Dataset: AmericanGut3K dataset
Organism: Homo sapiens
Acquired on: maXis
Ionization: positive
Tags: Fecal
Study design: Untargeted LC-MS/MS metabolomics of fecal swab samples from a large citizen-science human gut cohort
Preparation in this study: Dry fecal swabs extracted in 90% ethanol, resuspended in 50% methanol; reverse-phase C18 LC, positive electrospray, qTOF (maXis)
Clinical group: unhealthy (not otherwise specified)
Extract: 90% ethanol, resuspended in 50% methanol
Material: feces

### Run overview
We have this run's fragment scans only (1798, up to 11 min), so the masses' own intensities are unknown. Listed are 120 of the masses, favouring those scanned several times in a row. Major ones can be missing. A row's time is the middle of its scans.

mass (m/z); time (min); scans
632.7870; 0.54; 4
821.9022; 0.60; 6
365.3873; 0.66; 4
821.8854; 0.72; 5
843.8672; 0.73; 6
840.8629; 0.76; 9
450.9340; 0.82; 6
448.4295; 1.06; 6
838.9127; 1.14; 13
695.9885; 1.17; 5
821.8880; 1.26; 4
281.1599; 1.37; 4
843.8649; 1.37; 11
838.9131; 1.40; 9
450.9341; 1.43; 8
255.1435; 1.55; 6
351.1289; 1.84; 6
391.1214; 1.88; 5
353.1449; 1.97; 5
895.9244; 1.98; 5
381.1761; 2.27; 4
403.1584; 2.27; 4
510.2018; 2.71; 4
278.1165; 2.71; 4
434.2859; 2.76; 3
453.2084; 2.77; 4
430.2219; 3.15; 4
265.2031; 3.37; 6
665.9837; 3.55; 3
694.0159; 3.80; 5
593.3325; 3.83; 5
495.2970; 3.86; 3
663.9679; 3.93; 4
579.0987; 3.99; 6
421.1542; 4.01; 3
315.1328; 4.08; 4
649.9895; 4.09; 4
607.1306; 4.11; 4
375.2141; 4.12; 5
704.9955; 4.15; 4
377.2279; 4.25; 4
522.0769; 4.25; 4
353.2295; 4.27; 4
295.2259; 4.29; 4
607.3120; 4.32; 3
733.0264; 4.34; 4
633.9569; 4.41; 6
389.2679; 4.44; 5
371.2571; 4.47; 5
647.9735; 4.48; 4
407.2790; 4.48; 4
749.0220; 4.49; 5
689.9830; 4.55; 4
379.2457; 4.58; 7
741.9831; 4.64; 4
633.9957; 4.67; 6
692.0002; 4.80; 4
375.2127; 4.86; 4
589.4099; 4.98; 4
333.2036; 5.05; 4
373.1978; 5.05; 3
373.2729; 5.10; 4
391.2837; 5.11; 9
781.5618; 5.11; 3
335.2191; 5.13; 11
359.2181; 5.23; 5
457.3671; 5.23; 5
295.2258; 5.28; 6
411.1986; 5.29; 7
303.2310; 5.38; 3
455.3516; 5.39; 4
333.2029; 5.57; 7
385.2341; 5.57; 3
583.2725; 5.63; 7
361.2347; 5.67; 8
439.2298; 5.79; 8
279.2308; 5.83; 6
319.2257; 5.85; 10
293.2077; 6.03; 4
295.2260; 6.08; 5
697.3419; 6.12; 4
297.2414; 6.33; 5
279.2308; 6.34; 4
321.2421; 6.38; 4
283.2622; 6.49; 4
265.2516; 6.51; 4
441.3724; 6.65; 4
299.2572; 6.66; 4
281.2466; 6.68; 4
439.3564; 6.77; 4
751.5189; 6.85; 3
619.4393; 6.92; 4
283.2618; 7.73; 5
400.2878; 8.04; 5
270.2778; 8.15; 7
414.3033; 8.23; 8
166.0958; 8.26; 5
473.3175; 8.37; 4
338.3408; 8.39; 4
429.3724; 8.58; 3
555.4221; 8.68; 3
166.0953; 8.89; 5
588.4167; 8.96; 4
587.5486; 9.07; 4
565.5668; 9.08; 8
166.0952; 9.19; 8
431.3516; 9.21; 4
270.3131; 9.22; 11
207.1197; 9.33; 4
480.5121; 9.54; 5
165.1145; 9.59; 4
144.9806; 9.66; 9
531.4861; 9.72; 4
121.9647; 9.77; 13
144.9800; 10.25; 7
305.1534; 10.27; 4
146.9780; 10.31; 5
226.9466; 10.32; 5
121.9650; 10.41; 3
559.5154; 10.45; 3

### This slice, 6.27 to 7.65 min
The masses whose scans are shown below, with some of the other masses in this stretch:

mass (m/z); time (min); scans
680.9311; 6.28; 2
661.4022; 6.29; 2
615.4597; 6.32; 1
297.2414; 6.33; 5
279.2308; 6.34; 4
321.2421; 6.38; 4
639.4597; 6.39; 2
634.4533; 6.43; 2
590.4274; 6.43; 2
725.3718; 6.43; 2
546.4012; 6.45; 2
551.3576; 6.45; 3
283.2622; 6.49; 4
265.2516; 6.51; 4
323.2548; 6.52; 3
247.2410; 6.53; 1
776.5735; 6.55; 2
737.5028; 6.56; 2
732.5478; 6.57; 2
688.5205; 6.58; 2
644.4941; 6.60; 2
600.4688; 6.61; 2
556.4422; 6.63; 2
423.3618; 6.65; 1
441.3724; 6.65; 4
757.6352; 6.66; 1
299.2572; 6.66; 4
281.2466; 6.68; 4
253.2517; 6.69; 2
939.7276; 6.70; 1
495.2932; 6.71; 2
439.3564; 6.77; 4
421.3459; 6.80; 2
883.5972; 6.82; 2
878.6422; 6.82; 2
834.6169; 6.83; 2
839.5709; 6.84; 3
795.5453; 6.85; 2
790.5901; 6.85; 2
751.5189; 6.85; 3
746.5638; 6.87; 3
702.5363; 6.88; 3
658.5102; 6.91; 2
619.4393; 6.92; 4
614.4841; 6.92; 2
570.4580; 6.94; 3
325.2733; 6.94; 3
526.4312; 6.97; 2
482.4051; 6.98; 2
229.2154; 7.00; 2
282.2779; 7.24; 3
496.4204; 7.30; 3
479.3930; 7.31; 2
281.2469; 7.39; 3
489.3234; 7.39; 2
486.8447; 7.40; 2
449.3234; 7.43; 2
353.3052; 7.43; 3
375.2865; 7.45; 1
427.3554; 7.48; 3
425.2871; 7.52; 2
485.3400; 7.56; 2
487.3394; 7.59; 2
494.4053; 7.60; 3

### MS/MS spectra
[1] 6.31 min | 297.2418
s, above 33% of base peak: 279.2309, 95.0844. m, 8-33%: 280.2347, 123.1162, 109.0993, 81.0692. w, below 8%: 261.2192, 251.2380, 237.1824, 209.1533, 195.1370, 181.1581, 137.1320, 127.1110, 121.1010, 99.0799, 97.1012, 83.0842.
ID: The ion is C18H33O3+.
Peaks:
279.2309 C18H31O2+ (H2O lost)
261.2192 C18H29O+ (2 H2O lost)
251.2380 C17H31O+ (CH2O2 lost)
237.1824 C15H25O2+ (C3H8O lost)
209.1533 C13H21O2+ (C5H12O lost)
195.1370 C12H19O2+
181.1581 C12H21O+
137.1320 C10H17+
127.1110 C8H15O+
123.1162 C9H15+
121.1010 C9H13+
109.0993 C8H13+
99.0799 C6H11O+
97.1012 C7H13+
95.0844 C7H11+
83.0842 C6H11+
81.0692 C6H9+

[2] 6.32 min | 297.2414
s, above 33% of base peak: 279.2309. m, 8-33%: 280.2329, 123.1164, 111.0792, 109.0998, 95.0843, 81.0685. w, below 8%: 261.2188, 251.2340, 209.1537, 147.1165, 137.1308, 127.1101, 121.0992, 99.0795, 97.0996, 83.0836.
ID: The ion is C18H33O3+.
Peaks:
279.2309 C18H31O2+ (H2O lost)
261.2188 C18H29O+ (2 H2O lost)
251.2340 C17H31O+ (CH2O2 lost)
209.1537 C13H21O2+ (C5H12O lost)
147.1165 C11H15+
137.1308 C10H17+
127.1101 C8H15O+
123.1164 C9H15+
121.0992 C9H13+
111.0792 C7H11O+
109.0998 C8H13+
99.0795 C6H11O+
97.0996 C7H13+
95.0843 C7H11+
83.0836 C6H11+
81.0685 C6H9+

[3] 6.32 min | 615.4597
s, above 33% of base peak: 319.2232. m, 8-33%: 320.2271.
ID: The ion is C36H64NaO6+. Likely class: Fatty Acyls.

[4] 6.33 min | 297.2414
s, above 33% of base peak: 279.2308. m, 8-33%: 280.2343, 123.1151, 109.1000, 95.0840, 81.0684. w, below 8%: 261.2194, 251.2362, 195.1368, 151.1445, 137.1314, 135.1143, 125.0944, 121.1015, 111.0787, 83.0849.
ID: The ion is C18H33O3+.
Peaks:
279.2308 C18H31O2+ (H2O lost)
261.2194 C18H29O+ (2 H2O lost)
251.2362 C17H31O+ (CH2O2 lost)
195.1368 C12H19O2+
137.1314 C10H17+
125.0944 C8H13O+
123.1151 C9H15+
121.1015 C9H13+
111.0787 C7H11O+
109.1000 C8H13+
95.0840 C7H11+
83.0849 C6H11+
81.0684 C6H9+

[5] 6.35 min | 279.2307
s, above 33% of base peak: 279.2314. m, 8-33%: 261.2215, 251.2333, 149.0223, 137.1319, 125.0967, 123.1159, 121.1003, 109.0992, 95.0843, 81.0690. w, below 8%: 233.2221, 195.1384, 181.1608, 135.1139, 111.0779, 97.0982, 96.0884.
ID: The ion is C18H31O2+.
Peaks:
279.2314 precursor
261.2215 C18H29O+ (H2O lost)
195.1384 C12H19O2+ (C6H12 lost)
137.1319 C10H17+
125.0967 C8H13O+
123.1159 C9H15+
121.1003 C9H13+
109.0992 C8H13+
95.0843 C7H11+
81.0690 C6H9+

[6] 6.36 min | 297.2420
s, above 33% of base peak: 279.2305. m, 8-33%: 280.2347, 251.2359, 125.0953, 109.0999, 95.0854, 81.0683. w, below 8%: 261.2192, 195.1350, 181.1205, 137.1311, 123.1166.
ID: The ion is C18H33O3+.
Peaks:
279.2305 C18H31O2+ (H2O lost)
261.2192 C18H29O+ (2 H2O lost)
251.2359 C17H31O+ (CH2O2 lost)
181.1205 C11H17O2+
137.1311 C10H17+
125.0953 C8H13O+
123.1166 C9H15+
109.0999 C8H13+
95.0854 C7H11+
81.0683 C6H9+

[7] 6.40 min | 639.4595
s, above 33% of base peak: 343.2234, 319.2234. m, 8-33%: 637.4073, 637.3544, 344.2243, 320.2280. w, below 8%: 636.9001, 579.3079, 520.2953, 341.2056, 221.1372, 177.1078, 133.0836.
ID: Tentative composition C33H67O11+. A better scan would help confirm this.
Peaks:
343.2234 C22H31O3+
319.2234 C20H31O3+
221.1372 C10H21O5+

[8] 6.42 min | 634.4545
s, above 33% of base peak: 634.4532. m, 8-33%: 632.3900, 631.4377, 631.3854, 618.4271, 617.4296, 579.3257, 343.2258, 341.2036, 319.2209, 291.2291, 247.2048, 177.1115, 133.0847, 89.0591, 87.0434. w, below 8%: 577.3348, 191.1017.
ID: The ion is C33H64NO10+. Likely class: Phenol ethers.
Peaks:
634.4532 precursor
617.4296 C33H61O10+ (NH3 lost)
343.2258 C22H31O3+
291.2291 C19H31O2+
247.2048 C17H27O+
177.1115 C8H17O4+
133.0847 C6H13O3+
89.0591 C4H9O2+
87.0434 C4H7O2+

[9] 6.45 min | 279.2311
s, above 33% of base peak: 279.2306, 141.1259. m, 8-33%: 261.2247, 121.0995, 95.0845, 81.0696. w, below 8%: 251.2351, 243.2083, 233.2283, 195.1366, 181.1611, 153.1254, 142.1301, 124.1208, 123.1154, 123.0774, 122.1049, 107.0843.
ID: The ion is C18H31O2+.
Peaks:
279.2306 precursor
251.2351 C17H31O+ (CO lost)
243.2083 C18H27+ (2 H2O lost)
233.2283 C17H29+ (CH2O2 lost)
195.1366 C12H19O2+ (C6H12 lost)
153.1254 C10H17O+
141.1259 C9H17O+
123.1154 C9H15+
121.0995 C9H13+
107.0843 C8H11+
95.0845 C7H11+
81.0696 C6H9+

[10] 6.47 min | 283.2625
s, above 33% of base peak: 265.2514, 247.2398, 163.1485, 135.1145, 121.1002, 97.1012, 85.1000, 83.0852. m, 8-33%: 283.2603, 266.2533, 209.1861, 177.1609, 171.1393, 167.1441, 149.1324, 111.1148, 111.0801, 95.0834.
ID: The ion is C18H35O2+. Likely class: Fatty Acyls.
Peaks:
283.2603 precursor
265.2514 C18H33O+ (H2O lost)
247.2398 C18H31+ (2 H2O lost)
171.1393 C10H19O2+
167.1441 C11H19O+
149.1324 C11H17+
121.1002 C9H13+
111.1148 C8H15+
111.0801 C7H11O+
97.1012 C7H13+
85.1000 C6H13+
83.0852 C6H11+

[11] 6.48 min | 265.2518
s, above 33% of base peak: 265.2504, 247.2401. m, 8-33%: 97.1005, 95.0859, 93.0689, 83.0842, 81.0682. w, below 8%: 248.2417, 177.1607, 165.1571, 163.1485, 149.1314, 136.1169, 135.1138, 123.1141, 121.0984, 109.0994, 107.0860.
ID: The ion is C18H33O+. Likely class: Fatty Acyls.
Peaks:
265.2504 precursor
247.2401 C18H31+ (H2O lost)
163.1485 C12H19+
149.1314 C11H17+
109.0994 C8H13+
107.0860 C8H11+
97.1005 C7H13+
95.0859 C7H11+
93.0689 C7H9+
83.0842 C6H11+
81.0682 C6H9+

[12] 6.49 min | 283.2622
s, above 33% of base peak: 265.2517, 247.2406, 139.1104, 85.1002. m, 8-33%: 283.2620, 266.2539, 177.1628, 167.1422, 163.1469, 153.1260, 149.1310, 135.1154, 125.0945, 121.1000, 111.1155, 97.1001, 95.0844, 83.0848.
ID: The ion is C18H35O2+.
Peaks:
283.2620 precursor
265.2517 C18H33O+ (H2O lost)
247.2406 C18H31+ (2 H2O lost)
167.1422 C11H19O+
153.1260 C10H17O+
149.1310 C11H17+
139.1104 C9H15O+
135.1154 C10H15+
125.0945 C8H13O+
121.1000 C9H13+
111.1155 C8H15+
97.1001 C7H13+
95.0844 C7H11+
85.1002 C6H13+
83.0848 C6H11+

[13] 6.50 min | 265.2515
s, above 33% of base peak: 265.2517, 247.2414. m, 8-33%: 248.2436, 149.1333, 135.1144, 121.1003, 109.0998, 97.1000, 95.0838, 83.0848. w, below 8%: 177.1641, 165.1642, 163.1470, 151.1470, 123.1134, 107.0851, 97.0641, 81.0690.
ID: The ion is C18H33O+. Likely class: Fatty Acyls.
Peaks:
265.2517 precursor
247.2414 C18H31+ (H2O lost)
177.1641 C13H21+ (C5H12O lost)
165.1642 C12H21+
163.1470 C12H19+
151.1470 C11H19+
149.1333 C11H17+
121.1003 C9H13+
109.0998 C8H13+
107.0851 C8H11+
97.1000 C7H13+
97.0641 C6H9O+
95.0838 C7H11+
83.0848 C6H11+
81.0690 C6H9+

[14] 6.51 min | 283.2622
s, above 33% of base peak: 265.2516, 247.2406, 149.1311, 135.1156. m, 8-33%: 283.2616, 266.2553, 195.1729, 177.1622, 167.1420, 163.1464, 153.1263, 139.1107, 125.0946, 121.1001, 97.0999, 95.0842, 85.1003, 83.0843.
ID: The ion is C18H35O2+.
Peaks:
283.2616 precursor
265.2516 C18H33O+ (H2O lost)
247.2406 C18H31+ (2 H2O lost)
195.1729 C13H23O+ (C5H12O lost)
167.1420 C11H19O+
153.1263 C10H17O+
149.1311 C11H17+
139.1107 C9H15O+
135.1156 C10H15+
125.0946 C8H13O+
121.1001 C9H13+
97.0999 C7H13+
95.0842 C7H11+
85.1003 C6H13+
83.0843 C6H11+

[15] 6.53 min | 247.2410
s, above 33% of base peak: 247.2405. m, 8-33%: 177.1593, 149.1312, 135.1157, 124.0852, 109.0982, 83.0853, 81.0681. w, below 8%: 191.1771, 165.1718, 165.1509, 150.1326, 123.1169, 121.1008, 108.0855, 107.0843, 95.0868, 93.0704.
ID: The ion is C18H31+.
Peaks:
247.2405 precursor
191.1771 C14H23+ (C4H8 lost)
149.1312 C11H17+ (C7H14 lost)
135.1157 C10H15+
123.1169 C9H15+
121.1008 C9H13+
107.0843 C8H11+
95.0868 C7H11+
93.0704 C7H9+
83.0853 C6H11+
81.0681 C6H9+

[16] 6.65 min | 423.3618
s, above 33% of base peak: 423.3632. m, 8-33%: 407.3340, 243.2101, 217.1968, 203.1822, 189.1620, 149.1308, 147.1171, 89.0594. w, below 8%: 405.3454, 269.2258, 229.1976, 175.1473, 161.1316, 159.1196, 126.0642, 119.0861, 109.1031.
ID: Tentative composition C30H47O+.
Peaks:
423.3632 precursor
407.3340 C29H43O+ (CH4 lost)
269.2258 C20H29+
243.2101 C18H27+
217.1968 C16H25+
189.1620 C14H21+
175.1473 C13H19+
161.1316 C12H17+
149.1308 C11H17+
147.1171 C11H15+
119.0861 C9H11+

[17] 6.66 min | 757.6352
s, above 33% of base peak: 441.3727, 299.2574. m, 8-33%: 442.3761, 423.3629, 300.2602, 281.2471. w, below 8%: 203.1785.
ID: The ion is C48H85O6+.
Peaks:
441.3727 C30H49O2+
423.3629 C30H47O+
299.2574 C18H35O3+
281.2471 C18H33O2+
203.1785 C15H23+

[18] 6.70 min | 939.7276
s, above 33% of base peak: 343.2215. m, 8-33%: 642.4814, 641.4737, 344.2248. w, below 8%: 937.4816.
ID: Tentative composition C60H100NaO6+. This ion alone may not settle the call.
Peaks:
343.2215 C20H32NaO3+

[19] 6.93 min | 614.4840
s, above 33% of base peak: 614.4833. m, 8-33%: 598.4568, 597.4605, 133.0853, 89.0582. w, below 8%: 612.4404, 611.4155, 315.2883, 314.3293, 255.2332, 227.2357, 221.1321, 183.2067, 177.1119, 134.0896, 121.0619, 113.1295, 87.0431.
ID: The ion is C31H68NO10+. Likely class: Organooxygen compounds.
Peaks:
614.4833 precursor
598.4568 C30H64NO10+ (CH4 lost)
597.4605 C31H65O10+ (NH3 lost)
315.2883 C19H39O3+
255.2332 C16H31O2+
227.2357 C15H31O+
221.1321 C17H17+
177.1119 C8H17O4+
133.0853 C6H13O3+
89.0582 C4H9O2+
87.0431 C4H7O2+

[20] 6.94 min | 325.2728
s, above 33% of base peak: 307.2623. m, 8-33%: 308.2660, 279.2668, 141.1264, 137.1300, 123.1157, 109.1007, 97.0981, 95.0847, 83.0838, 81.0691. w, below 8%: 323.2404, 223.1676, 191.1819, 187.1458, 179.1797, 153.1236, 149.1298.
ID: Ion C20H37O3+, likely [M+H]+ of C20H36O3; structure open.
Peaks:
307.2623 C20H35O2+ (H2O lost)
279.2668 C19H35O+ (CH2O2 lost)
223.1676 C14H23O2+
179.1797 C13H23+
141.1264 C9H17O+
123.1157 C9H15+
109.1007 C8H13+
95.0847 C7H11+
83.0838 C6H11+
81.0691 C6H9+

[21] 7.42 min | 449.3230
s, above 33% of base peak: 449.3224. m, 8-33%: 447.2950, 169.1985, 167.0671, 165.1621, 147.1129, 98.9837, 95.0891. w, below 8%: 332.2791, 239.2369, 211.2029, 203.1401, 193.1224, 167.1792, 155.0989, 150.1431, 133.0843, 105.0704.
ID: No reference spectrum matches. Formula: undetermined. Small ions: 167.1792 C12H23+.

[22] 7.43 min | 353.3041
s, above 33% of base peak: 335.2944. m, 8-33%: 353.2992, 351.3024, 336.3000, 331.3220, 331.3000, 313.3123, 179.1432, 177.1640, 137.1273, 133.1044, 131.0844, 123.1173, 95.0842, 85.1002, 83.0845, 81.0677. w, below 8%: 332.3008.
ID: The ion is C22H41O3+.
Peaks:
335.2944 C22H39O2+ (H2O lost)
179.1432 C12H19O+
177.1640 C13H21+
131.0844 C10H11+
123.1173 C9H15+
95.0842 C7H11+
85.1002 C6H13+
83.0845 C6H11+

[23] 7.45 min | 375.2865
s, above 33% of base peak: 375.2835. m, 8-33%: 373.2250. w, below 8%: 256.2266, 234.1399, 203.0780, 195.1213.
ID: The ion is C22H40NaO3+. This ion alone may not settle the call.

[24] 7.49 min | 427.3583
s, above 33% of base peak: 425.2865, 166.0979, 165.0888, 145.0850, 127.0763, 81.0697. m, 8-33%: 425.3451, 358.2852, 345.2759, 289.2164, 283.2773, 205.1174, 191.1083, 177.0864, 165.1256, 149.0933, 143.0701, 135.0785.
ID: Tentative composition C29H47O2+. A better scan would help confirm this.

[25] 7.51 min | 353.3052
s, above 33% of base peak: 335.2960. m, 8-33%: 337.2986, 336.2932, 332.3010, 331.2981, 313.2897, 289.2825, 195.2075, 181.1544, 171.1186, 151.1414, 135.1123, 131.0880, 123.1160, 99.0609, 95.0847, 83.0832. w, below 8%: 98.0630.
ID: Tentative composition C22H41O3+. Some main peaks are unassigned, so the spectrum may be mixed.

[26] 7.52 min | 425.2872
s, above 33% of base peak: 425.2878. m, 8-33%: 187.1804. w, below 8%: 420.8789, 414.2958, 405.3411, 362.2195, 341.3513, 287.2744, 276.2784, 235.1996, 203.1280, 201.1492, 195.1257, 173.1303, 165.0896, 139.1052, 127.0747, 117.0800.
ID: Tentative composition C22H42NaO6+. A better scan would help confirm this.

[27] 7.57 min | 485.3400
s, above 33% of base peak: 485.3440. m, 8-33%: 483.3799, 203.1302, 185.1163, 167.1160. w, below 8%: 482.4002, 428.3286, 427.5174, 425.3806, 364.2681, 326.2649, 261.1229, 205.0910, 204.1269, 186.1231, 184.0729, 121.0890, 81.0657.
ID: Tentative composition C27H49O7+. A better scan would help confirm this.

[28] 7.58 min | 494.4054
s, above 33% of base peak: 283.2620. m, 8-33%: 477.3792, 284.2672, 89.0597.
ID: The ion is C26H56NO7+. Some main peaks are unassigned, so the spectrum may be mixed.

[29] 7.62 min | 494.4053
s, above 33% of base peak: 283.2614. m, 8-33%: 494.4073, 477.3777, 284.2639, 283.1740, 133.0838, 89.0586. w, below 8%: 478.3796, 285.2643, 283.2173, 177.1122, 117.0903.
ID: The ion is C26H56NO7+.

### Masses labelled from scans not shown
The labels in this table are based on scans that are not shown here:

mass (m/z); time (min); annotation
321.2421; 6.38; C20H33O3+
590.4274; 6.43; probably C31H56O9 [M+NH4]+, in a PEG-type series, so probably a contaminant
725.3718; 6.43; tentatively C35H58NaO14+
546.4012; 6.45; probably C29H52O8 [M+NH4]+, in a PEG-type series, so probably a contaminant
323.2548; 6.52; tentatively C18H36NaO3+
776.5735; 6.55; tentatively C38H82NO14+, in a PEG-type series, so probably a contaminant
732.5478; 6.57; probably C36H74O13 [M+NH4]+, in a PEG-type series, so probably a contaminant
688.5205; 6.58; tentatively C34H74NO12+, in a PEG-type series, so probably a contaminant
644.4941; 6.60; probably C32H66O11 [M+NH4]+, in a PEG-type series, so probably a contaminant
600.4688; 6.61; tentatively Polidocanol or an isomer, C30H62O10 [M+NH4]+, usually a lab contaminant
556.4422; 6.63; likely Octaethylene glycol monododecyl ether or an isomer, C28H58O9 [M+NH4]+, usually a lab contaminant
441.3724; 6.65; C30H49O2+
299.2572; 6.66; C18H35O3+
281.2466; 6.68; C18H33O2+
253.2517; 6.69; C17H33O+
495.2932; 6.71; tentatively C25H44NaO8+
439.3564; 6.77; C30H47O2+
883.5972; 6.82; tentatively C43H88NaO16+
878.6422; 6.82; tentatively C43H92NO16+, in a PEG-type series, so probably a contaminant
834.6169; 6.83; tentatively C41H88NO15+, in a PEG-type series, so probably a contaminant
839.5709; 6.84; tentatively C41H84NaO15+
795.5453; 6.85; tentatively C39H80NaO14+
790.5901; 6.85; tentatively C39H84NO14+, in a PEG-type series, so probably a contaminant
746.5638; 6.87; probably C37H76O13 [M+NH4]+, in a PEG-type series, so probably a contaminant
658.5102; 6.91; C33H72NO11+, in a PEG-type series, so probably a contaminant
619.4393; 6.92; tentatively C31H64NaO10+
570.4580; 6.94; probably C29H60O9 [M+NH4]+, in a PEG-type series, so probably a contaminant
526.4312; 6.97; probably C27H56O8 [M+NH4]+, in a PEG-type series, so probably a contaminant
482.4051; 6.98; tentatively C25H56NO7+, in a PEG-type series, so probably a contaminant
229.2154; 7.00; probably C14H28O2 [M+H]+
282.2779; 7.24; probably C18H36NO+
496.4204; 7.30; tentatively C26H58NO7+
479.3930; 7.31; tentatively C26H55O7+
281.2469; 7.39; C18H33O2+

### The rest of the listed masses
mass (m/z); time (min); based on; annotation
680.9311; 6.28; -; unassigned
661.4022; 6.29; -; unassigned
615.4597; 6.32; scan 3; C36H64NaO6+
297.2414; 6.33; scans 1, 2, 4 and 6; C18H33O3+
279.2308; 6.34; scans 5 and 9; C18H31O2+
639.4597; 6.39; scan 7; tentatively C33H67O11+
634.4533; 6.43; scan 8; C33H64NO10+, in a PEG-type series, so probably a contaminant
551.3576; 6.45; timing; probably [M+Na]+ of the molecule that gives 546.4012 (C29H52O8), in a PEG-type series, so probably a contaminant
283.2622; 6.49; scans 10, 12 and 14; C18H35O2+
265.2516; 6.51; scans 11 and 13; C18H33O+
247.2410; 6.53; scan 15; C18H31+
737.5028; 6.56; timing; probably [M+Na]+ of the molecule that gives 732.5478 (C36H74O13), in a PEG-type series, so probably a contaminant
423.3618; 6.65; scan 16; tentatively C30H47O+
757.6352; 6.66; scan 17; C48H85O6+
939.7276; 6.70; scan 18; tentatively C60H100NaO6+
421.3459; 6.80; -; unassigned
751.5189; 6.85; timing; probably [M+Na]+ of the molecule that gives 746.5638 (C37H76O13), in a PEG-type series, so probably a contaminant
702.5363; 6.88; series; likely an ethoxylated polymer, in a series with steps of C2H4O
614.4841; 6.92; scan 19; C31H68NO10+, in a PEG-type series, so probably a contaminant
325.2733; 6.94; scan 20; probably C20H36O3 [M+H]+
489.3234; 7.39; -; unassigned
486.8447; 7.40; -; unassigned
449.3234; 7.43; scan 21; unassigned
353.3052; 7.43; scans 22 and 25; C22H41O3+
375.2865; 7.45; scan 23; probably C22H40NaO3+
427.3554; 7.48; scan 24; tentatively C29H47O2+
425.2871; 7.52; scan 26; tentatively C22H42NaO6+
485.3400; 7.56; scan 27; tentatively C27H49O7+
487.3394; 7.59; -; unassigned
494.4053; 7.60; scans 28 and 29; probably C26H56NO7+ (the spectrum may be mixed)

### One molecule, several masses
- At 6.45 min, 2 masses probably come from one molecule, C29H52O8, in a PEG-type series, so probably a contaminant: 546.4012 [M+NH4]+ and 551.3576 [M+Na]+.
- At 6.57 min, 2 masses probably come from one molecule, C36H74O13, in a PEG-type series, so probably a contaminant: 732.5478 [M+NH4]+ and 737.5028 [M+Na]+.
- At 6.87 min, 2 masses probably come from one molecule, C37H76O13, in a PEG-type series, so probably a contaminant: 746.5638 [M+NH4]+ and 751.5189 [M+Na]+.